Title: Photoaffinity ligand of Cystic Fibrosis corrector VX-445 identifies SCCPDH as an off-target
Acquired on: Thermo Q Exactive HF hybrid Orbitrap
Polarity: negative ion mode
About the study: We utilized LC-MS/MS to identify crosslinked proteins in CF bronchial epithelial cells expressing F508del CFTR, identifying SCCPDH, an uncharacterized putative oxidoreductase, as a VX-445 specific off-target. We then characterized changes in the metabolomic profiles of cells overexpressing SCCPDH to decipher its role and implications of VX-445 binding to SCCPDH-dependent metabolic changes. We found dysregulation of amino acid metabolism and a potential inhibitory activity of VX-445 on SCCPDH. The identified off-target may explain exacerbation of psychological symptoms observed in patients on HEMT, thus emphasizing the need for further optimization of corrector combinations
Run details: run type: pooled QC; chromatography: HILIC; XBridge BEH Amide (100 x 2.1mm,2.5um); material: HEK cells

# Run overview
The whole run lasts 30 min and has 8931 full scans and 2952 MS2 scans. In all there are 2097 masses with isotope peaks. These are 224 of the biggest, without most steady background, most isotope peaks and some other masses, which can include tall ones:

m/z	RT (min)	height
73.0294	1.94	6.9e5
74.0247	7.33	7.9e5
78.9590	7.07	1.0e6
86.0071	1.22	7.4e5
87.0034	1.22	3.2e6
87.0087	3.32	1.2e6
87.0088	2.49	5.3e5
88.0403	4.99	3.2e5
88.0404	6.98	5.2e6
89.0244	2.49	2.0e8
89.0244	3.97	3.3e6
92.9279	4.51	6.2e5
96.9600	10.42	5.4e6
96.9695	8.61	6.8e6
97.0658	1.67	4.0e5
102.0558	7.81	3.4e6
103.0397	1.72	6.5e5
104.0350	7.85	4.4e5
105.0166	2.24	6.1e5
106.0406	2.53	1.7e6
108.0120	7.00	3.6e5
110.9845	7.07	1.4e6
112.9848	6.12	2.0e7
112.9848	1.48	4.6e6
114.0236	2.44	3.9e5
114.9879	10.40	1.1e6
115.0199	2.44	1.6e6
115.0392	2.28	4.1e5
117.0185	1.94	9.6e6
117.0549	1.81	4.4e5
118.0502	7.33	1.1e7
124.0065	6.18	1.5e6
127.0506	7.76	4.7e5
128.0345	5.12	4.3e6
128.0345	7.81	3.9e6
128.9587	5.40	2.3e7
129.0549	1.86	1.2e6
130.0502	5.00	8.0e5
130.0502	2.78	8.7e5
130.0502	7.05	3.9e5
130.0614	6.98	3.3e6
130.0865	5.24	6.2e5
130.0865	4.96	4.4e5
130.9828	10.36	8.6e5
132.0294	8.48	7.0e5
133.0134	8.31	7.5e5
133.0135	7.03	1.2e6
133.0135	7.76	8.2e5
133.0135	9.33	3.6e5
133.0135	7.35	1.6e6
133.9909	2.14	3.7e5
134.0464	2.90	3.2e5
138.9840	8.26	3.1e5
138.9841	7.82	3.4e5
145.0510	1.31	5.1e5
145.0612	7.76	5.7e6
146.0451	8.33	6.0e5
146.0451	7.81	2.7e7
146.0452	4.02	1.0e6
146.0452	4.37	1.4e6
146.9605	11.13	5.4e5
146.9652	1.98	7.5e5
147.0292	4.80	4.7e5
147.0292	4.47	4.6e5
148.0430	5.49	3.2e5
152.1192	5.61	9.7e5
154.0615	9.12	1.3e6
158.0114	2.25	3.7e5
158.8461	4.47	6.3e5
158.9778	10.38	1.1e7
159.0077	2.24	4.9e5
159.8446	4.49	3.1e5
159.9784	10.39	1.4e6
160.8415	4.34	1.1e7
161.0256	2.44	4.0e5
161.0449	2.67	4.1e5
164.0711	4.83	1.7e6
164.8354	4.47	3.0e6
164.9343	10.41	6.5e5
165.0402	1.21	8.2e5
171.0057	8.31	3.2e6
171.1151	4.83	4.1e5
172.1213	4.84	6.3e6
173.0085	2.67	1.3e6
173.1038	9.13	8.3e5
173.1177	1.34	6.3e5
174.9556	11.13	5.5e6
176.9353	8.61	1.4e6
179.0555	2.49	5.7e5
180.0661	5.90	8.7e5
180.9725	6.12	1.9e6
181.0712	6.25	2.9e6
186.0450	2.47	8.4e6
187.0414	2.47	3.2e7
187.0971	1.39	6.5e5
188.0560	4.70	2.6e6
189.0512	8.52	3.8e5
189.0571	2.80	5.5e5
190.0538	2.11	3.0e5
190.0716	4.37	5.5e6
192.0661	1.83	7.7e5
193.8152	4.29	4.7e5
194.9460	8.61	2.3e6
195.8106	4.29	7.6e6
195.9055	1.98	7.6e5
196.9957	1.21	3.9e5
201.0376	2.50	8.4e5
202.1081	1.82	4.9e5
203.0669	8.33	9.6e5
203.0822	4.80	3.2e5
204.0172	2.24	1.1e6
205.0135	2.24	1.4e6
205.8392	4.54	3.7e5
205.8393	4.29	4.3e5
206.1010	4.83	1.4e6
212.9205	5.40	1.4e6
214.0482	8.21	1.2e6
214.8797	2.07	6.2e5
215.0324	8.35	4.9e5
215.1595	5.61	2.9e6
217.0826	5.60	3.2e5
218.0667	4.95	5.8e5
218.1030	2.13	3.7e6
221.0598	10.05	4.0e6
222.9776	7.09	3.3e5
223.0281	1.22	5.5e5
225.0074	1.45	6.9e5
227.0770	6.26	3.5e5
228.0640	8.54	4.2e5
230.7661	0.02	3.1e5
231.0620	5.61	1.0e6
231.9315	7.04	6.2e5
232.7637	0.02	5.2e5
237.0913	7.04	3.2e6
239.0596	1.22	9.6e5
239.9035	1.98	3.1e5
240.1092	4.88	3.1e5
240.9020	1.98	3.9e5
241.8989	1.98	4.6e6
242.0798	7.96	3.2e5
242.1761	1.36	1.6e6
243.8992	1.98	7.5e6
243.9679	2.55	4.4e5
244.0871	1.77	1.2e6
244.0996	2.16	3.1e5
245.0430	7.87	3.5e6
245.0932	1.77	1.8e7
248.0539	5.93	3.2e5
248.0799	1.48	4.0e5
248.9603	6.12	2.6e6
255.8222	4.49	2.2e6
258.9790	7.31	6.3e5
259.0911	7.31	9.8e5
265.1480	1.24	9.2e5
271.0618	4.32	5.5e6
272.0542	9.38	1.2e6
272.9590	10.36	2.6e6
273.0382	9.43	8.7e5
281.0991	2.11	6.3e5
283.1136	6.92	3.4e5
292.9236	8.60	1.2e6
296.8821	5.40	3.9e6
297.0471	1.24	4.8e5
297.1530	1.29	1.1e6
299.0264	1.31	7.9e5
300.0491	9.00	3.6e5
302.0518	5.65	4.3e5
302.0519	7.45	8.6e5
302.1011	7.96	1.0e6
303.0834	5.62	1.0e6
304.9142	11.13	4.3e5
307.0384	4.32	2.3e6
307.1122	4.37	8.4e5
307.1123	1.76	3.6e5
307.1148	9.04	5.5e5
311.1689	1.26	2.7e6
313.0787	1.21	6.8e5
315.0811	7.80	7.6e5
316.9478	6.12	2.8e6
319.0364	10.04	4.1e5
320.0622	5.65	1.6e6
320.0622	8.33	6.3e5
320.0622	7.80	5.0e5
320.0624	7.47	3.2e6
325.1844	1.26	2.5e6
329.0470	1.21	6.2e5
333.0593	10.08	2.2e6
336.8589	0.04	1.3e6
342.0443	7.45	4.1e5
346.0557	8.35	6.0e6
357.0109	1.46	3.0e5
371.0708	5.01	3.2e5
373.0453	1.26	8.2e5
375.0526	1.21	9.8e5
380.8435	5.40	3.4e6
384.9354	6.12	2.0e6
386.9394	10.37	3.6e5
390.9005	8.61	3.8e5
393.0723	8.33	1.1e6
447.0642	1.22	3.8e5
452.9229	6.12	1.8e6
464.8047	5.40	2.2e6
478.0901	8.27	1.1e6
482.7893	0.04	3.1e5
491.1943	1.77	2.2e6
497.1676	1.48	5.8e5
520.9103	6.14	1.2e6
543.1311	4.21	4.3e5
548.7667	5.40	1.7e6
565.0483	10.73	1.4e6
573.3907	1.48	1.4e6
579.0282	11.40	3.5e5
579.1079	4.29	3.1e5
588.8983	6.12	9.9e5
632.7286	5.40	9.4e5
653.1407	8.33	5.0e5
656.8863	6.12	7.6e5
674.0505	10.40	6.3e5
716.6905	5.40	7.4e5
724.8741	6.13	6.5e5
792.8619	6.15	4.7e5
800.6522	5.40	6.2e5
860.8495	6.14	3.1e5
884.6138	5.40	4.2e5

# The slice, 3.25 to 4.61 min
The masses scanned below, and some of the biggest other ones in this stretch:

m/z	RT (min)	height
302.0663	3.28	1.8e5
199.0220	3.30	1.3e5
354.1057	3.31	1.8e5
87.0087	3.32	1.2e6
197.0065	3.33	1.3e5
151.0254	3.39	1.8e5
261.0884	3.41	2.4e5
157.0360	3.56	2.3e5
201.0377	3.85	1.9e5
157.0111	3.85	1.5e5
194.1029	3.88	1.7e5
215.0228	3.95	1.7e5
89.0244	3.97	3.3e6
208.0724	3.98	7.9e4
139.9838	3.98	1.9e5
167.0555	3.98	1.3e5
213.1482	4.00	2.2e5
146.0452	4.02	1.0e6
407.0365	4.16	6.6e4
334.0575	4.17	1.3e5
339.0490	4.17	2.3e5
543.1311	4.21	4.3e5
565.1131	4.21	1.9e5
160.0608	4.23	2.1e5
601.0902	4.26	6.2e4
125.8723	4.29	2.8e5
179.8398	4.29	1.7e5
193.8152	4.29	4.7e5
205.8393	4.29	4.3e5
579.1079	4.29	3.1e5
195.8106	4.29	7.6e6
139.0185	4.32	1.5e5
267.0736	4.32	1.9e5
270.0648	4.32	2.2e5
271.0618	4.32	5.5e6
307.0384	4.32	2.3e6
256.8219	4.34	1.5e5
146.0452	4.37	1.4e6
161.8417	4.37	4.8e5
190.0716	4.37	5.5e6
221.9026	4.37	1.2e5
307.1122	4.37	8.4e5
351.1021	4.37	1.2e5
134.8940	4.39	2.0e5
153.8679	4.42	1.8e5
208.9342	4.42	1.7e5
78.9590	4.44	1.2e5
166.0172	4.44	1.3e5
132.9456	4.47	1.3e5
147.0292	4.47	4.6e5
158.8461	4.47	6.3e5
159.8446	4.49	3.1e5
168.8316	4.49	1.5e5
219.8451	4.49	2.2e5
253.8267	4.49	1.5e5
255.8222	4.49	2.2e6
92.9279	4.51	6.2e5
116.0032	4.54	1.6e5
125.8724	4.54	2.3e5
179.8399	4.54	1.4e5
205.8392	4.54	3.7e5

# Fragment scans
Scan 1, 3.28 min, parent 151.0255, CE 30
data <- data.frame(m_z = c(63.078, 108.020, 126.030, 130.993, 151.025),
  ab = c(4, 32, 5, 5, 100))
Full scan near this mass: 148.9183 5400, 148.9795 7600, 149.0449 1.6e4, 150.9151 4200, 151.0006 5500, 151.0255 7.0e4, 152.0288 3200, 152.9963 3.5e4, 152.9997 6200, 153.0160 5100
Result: Ion C5H3N4O2-, likely [M-H]- of C5H4N4O2; structure open.
Candidates for C5H4N4O2 [M-H]-, with the chance of each: Oxypurinol, O=c1nc2[nH][nH]cc-2c(=O)[nH]1 0.18; something else 0.82

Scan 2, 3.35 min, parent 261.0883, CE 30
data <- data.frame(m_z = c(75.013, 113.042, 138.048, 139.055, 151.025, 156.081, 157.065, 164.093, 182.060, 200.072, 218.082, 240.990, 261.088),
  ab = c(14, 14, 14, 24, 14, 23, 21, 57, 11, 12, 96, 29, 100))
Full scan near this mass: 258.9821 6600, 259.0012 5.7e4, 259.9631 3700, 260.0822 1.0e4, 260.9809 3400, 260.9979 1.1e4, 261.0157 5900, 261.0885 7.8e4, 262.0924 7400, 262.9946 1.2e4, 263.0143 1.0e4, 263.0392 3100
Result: Tentative composition C13H13N2O4-.
Candidates for C13H14N2O4 [M-H]-, with the chance of each: O=C1NC(=O)C(CCO)(Cc2ccccc2)C(=O)N1 (in silico) 0.14; something else 0.86

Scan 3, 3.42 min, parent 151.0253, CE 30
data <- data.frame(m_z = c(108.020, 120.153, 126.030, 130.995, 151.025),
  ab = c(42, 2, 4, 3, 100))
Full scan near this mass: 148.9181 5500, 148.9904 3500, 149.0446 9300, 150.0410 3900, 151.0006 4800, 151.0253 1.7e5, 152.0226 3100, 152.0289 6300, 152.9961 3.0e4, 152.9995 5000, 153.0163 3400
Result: Appears at about the same time as scan 2, whose fragments include this mass, so it may be a piece broken off in the ion source. From this scan alone: Ion C5H3N4O2-, likely [M-H]- of C5H4N4O2; structure open.
Candidates for C5H4N4O2 [M-H]-, with the chance of each: Oxypurinol, O=c1nc2[nH][nH]cc-2c(=O)[nH]1 0.18; something else 0.82

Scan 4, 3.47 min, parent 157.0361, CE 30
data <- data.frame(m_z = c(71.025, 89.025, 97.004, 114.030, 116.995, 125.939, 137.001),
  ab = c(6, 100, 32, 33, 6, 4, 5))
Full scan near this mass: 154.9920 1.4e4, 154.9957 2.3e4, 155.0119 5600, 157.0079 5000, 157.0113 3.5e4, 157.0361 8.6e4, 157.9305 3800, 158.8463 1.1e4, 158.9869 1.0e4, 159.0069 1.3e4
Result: Tentatively Allantoin, NC(=O)NC1N=C(O)N=C1O or a related isomer (C4H6N4O3, [M-H]-).
Candidates for C4H6N4O3 [M-H]-, with the chance of each: Allantoin, NC(=O)NC1N=C(O)N=C1O 0.49; something else 0.51

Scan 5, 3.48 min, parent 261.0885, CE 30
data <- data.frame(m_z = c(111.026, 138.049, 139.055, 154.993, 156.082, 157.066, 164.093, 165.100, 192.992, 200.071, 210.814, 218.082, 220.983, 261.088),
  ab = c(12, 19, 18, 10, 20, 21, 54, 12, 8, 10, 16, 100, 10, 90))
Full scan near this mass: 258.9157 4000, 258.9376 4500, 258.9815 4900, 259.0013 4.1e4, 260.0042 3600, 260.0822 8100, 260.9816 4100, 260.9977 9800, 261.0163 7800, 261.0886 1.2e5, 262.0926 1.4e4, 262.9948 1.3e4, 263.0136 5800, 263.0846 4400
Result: Tentative composition C13H13N2O4-.
Candidates for C13H14N2O4 [M-H]-, with the chance of each: O=C1NC(=O)C(CCO)(Cc2ccccc2)C(=O)N1 (in silico) 0.14; something else 0.86

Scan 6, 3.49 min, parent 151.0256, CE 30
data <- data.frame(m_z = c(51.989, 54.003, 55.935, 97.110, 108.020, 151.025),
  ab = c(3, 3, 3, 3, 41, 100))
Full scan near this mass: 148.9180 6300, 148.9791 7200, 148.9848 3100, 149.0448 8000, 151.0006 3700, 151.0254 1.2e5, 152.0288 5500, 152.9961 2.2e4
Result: Appears at about the same time as scan 2, whose fragments include this mass, so it may be a piece broken off in the ion source. Without that clue: Ion C5H3N4O2-, likely [M-H]- of C5H4N4O2; structure open.
Candidates for C5H4N4O2 [M-H]-, with the chance of each: Oxypurinol, O=c1nc2[nH][nH]cc-2c(=O)[nH]1 0.44; something else 0.56

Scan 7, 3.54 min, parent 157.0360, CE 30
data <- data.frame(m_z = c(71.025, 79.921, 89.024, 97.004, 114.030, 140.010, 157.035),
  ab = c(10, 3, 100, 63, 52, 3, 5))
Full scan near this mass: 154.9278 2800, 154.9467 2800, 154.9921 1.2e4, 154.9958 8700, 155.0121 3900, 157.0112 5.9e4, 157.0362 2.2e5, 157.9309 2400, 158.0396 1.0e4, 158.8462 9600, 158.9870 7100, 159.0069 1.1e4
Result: Formula C4H6N4O3, ion [M-H]-. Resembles Allantoin (NC(=O)NC1NC(=O)NC1=O) but not peak for peak; possibly an isomer.

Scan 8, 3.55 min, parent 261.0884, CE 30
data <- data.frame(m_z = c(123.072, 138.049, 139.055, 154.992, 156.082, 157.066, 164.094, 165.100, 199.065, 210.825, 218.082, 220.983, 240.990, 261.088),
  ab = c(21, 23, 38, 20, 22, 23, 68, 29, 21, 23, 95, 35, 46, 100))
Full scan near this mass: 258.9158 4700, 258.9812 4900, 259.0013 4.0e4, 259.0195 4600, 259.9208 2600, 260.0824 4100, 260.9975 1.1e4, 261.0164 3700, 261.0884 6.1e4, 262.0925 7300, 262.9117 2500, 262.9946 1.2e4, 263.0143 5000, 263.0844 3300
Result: Tentative composition C13H13N2O4-.

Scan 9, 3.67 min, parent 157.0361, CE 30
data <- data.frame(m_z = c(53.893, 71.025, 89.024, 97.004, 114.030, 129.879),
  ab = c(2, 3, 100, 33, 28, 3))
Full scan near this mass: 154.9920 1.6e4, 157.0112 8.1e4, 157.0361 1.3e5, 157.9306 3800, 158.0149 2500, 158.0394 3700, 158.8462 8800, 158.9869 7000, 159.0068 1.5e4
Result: Tentatively Allantoin, NC(=O)NC1N=C(O)N=C1O or a related isomer (C4H6N4O3, [M-H]-).
Candidates for C4H6N4O3 [M-H]-, with the chance of each: Allantoin, NC(=O)NC1N=C(O)N=C1O 0.49; something else 0.51

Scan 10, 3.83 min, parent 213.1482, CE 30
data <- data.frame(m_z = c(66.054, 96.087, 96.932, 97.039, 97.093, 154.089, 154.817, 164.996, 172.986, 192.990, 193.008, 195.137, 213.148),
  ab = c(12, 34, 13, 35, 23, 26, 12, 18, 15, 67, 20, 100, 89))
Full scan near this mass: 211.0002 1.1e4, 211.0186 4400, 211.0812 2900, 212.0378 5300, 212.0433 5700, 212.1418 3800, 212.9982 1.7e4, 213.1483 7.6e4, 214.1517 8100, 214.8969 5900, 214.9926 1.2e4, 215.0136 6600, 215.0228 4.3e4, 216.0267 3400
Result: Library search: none. No formula scored well. Losses from the precursor: H2O to 195.137.

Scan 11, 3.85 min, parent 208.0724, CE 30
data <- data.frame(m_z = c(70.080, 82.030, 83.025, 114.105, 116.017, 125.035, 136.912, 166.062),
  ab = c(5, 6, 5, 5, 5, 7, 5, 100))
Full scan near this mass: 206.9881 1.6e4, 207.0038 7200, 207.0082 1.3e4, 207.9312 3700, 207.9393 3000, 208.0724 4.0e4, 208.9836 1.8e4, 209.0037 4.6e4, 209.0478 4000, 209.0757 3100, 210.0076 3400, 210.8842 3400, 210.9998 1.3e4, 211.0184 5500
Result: Ion C9H10N3O3-, likely [M-H]- of C9H11N3O3; structure open.

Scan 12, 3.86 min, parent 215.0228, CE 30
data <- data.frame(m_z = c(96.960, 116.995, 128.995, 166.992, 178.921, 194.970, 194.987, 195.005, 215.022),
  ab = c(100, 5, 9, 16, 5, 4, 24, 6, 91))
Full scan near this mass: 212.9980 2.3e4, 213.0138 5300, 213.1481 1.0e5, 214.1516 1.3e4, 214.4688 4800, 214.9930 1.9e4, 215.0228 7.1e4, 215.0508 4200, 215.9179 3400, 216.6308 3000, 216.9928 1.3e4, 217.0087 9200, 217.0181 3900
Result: Ion C5H11O7S-, likely [M-H]- of C5H12O7S; structure open.
Candidates for C5H12O7S [M-H]-, with the chance of each: [3-hydroxy-2,2-bis(hydroxymethyl)propyl] hydrogen sulfate, O=S(=O)(O)OCC(CO)(CO)CO (in silico) 0.07; CC(O)C(O)C(O)COS(=O)(=O)O (in silico) 0.03; something else 0.90

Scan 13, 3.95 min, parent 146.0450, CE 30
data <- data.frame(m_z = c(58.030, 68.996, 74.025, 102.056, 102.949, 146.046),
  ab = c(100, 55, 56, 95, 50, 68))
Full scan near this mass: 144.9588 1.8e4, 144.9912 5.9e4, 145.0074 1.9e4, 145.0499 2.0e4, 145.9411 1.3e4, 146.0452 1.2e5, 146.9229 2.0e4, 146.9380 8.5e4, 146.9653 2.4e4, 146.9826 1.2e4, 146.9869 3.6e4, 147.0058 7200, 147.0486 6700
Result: Ion formula C5H8NO4-; adduct and structure open.

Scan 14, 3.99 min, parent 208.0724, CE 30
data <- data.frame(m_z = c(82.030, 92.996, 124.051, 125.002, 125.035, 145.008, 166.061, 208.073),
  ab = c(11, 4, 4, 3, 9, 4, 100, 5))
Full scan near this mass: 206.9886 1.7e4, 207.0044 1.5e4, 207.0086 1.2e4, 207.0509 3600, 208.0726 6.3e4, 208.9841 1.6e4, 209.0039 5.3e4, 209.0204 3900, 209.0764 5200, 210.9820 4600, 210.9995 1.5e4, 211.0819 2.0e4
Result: Ion C9H10N3O3-, likely [M-H]- of C9H11N3O3; structure open.

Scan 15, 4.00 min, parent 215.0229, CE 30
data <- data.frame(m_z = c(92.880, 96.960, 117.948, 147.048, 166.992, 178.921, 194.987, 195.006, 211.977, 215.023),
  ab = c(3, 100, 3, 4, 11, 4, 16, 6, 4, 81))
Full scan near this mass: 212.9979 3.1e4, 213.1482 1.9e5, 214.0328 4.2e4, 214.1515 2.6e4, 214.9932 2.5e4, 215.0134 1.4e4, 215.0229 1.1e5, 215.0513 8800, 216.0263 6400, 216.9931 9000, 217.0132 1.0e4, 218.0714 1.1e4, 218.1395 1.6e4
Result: Ion C5H11O7S-, likely [M-H]- of C5H12O7S; structure open.
Candidates for C5H12O7S [M-H]-, with the chance of each: [3-hydroxy-2,2-bis(hydroxymethyl)propyl] hydrogen sulfate, O=S(=O)(O)OCC(CO)(CO)CO (in silico) 0.07; CC(O)C(O)C(O)COS(=O)(=O)O (in silico) 0.03; something else 0.90

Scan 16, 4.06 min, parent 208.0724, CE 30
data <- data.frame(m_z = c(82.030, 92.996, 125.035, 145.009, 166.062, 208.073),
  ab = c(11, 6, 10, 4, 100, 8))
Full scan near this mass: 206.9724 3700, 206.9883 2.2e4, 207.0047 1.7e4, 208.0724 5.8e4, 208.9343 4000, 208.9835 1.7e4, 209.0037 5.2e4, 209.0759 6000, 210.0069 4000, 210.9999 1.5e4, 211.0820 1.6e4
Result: Ion C9H10N3O3-, likely [M-H]- of C9H11N3O3; structure open.

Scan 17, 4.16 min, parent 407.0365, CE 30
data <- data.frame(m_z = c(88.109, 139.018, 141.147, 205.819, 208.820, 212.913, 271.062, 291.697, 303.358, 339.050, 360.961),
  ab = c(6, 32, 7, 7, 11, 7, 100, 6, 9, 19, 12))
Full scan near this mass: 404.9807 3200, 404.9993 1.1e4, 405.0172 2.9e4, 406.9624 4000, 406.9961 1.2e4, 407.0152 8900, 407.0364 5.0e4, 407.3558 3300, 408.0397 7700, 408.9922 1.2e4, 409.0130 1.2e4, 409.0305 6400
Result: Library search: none. Candidate ion formulas, none certain: C17H15N2O6S2-, score 0.13.

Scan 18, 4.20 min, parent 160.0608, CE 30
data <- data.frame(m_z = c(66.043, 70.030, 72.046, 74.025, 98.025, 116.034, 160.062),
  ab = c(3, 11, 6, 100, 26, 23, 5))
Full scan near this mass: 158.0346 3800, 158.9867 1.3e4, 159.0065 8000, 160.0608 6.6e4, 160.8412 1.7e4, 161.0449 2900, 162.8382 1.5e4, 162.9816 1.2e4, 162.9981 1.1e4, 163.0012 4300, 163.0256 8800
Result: [M-H]- of C6H11NO4; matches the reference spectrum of CC(O)=NC(C(=O)O)C(C)O.

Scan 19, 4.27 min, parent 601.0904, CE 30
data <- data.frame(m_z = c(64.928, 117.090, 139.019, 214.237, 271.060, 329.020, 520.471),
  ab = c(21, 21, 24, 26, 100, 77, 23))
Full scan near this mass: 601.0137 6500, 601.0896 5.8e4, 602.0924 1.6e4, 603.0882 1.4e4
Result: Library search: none. Candidate ion formulas, none certain: C20H25O21-, score 0.43; C31H22O11P-, score 0.32.

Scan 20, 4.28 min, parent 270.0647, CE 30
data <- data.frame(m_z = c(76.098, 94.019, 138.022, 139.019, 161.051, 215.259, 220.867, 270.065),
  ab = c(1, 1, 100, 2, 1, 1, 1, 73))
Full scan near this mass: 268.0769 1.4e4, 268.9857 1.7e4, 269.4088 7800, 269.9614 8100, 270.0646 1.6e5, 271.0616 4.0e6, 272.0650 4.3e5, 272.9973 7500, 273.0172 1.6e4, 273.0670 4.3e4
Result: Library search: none. Candidate ion formulas, none certain: C11H13ClN3O3-, score 0.09. Losses from the precursor: C5H8O4 to 138.022.

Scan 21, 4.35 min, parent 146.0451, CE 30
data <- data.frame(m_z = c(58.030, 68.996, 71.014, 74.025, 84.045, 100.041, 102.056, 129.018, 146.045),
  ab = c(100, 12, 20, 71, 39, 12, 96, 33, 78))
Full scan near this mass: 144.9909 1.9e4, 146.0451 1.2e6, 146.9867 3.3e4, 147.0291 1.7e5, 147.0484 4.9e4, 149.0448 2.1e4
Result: Ion formula C5H8NO4-; adduct and structure open. May be an in-source fragment.

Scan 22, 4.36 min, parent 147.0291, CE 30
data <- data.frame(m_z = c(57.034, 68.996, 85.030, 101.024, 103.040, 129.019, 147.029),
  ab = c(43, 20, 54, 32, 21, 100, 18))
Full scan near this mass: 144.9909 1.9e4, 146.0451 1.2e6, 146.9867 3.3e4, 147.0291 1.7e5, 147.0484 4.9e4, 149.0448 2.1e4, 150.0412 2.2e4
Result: Ion formula C5H7O5-; adduct and structure open. Likely class: Hydroxy acids and derivatives.

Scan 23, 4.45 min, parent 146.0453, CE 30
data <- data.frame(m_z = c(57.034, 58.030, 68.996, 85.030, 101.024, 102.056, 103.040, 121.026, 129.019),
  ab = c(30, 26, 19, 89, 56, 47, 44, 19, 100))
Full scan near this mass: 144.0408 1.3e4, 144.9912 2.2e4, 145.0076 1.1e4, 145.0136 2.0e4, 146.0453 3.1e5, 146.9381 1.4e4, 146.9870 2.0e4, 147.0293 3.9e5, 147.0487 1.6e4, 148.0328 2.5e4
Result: Ion formula C5H8NO4-; adduct and structure open. May be an in-source fragment.

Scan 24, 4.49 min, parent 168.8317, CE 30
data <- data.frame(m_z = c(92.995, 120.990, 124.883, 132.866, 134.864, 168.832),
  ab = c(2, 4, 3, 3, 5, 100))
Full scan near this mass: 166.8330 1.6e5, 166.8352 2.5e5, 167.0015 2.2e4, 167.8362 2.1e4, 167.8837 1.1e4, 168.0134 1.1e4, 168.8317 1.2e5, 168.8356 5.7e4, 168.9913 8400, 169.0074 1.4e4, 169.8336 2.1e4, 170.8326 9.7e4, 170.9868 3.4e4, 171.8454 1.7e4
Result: Likely inorganic or metal-containing ion.

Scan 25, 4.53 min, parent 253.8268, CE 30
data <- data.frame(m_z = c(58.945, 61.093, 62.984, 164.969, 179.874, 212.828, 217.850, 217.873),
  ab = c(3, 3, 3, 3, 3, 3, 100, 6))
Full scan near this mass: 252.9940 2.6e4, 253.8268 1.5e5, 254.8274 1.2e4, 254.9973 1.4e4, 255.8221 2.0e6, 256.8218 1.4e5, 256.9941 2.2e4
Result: Likely inorganic or metal-containing ion.

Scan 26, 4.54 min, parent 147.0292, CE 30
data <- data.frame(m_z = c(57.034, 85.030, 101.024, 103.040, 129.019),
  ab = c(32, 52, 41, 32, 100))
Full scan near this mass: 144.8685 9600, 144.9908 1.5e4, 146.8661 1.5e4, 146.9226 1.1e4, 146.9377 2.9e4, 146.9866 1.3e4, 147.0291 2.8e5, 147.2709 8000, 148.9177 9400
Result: Ion formula C5H7O5-; adduct and structure open. Likely class: Hydroxy acids and derivatives.

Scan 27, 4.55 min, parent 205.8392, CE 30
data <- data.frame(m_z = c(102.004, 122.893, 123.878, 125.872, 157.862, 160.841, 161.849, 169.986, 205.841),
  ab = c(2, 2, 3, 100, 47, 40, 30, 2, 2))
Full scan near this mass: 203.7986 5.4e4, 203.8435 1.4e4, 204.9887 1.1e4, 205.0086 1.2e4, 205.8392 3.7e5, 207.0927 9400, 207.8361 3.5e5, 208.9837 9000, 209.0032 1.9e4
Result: Likely inorganic or metal-containing ion.

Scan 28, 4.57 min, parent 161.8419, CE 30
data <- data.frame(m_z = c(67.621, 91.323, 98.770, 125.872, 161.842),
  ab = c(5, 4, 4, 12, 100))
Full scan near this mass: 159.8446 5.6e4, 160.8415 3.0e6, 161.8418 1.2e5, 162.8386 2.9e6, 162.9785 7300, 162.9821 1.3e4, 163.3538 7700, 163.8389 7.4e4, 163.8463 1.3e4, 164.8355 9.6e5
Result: Likely inorganic or metal-containing ion. A better scan would help confirm this.

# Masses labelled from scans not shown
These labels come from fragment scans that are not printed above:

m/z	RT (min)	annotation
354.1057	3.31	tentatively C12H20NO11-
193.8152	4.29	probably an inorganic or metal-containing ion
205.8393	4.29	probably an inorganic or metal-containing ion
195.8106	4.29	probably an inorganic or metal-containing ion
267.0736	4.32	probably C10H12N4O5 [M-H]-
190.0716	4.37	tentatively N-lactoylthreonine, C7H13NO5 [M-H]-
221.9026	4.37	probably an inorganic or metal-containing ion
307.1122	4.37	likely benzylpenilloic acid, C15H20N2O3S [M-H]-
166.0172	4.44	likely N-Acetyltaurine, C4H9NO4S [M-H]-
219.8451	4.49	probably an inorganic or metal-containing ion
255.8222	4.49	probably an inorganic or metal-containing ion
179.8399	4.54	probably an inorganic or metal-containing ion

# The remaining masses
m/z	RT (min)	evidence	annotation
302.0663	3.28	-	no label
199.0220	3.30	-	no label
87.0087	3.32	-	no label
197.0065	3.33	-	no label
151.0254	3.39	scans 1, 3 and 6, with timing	C5H3N4O2-, probably an in-source fragment of the molecule that gives 261.0884 (tentatively C13H13N2O4-)
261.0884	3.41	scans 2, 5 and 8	tentatively C13H13N2O4-
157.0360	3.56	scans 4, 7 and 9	tentatively Allantoin or an isomer, C4H6N4O3 [M-H]-
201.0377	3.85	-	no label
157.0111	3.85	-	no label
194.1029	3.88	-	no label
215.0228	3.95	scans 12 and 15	probably C5H12O7S [M-H]-
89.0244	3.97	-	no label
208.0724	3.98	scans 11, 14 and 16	probably C9H11N3O3 [M-H]-
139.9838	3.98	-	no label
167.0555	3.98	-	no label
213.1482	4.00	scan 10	no label
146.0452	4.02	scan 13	C5H8NO4-
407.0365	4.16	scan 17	no label
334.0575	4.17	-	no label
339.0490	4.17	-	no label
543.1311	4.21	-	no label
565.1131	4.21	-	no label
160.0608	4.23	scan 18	putatively CC(O)=NC(C(=O)O)C(C)O, C6H11NO4 [M-H]-
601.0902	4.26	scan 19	no label
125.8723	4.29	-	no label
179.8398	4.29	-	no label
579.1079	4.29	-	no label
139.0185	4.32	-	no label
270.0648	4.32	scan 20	no label
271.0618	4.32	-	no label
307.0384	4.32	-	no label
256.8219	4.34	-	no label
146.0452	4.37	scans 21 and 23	probably C5H8NO4-
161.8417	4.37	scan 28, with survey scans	probably an isotope peak of 160.8415
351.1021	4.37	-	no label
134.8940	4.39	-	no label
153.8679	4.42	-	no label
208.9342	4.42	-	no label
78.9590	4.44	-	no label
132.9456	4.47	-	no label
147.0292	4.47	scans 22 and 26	C5H7O5-
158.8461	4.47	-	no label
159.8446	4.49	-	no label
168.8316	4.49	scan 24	probably an inorganic or metal-containing ion
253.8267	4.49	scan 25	probably an inorganic or metal-containing ion
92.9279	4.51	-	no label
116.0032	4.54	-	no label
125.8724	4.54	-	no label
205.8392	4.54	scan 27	probably an inorganic or metal-containing ion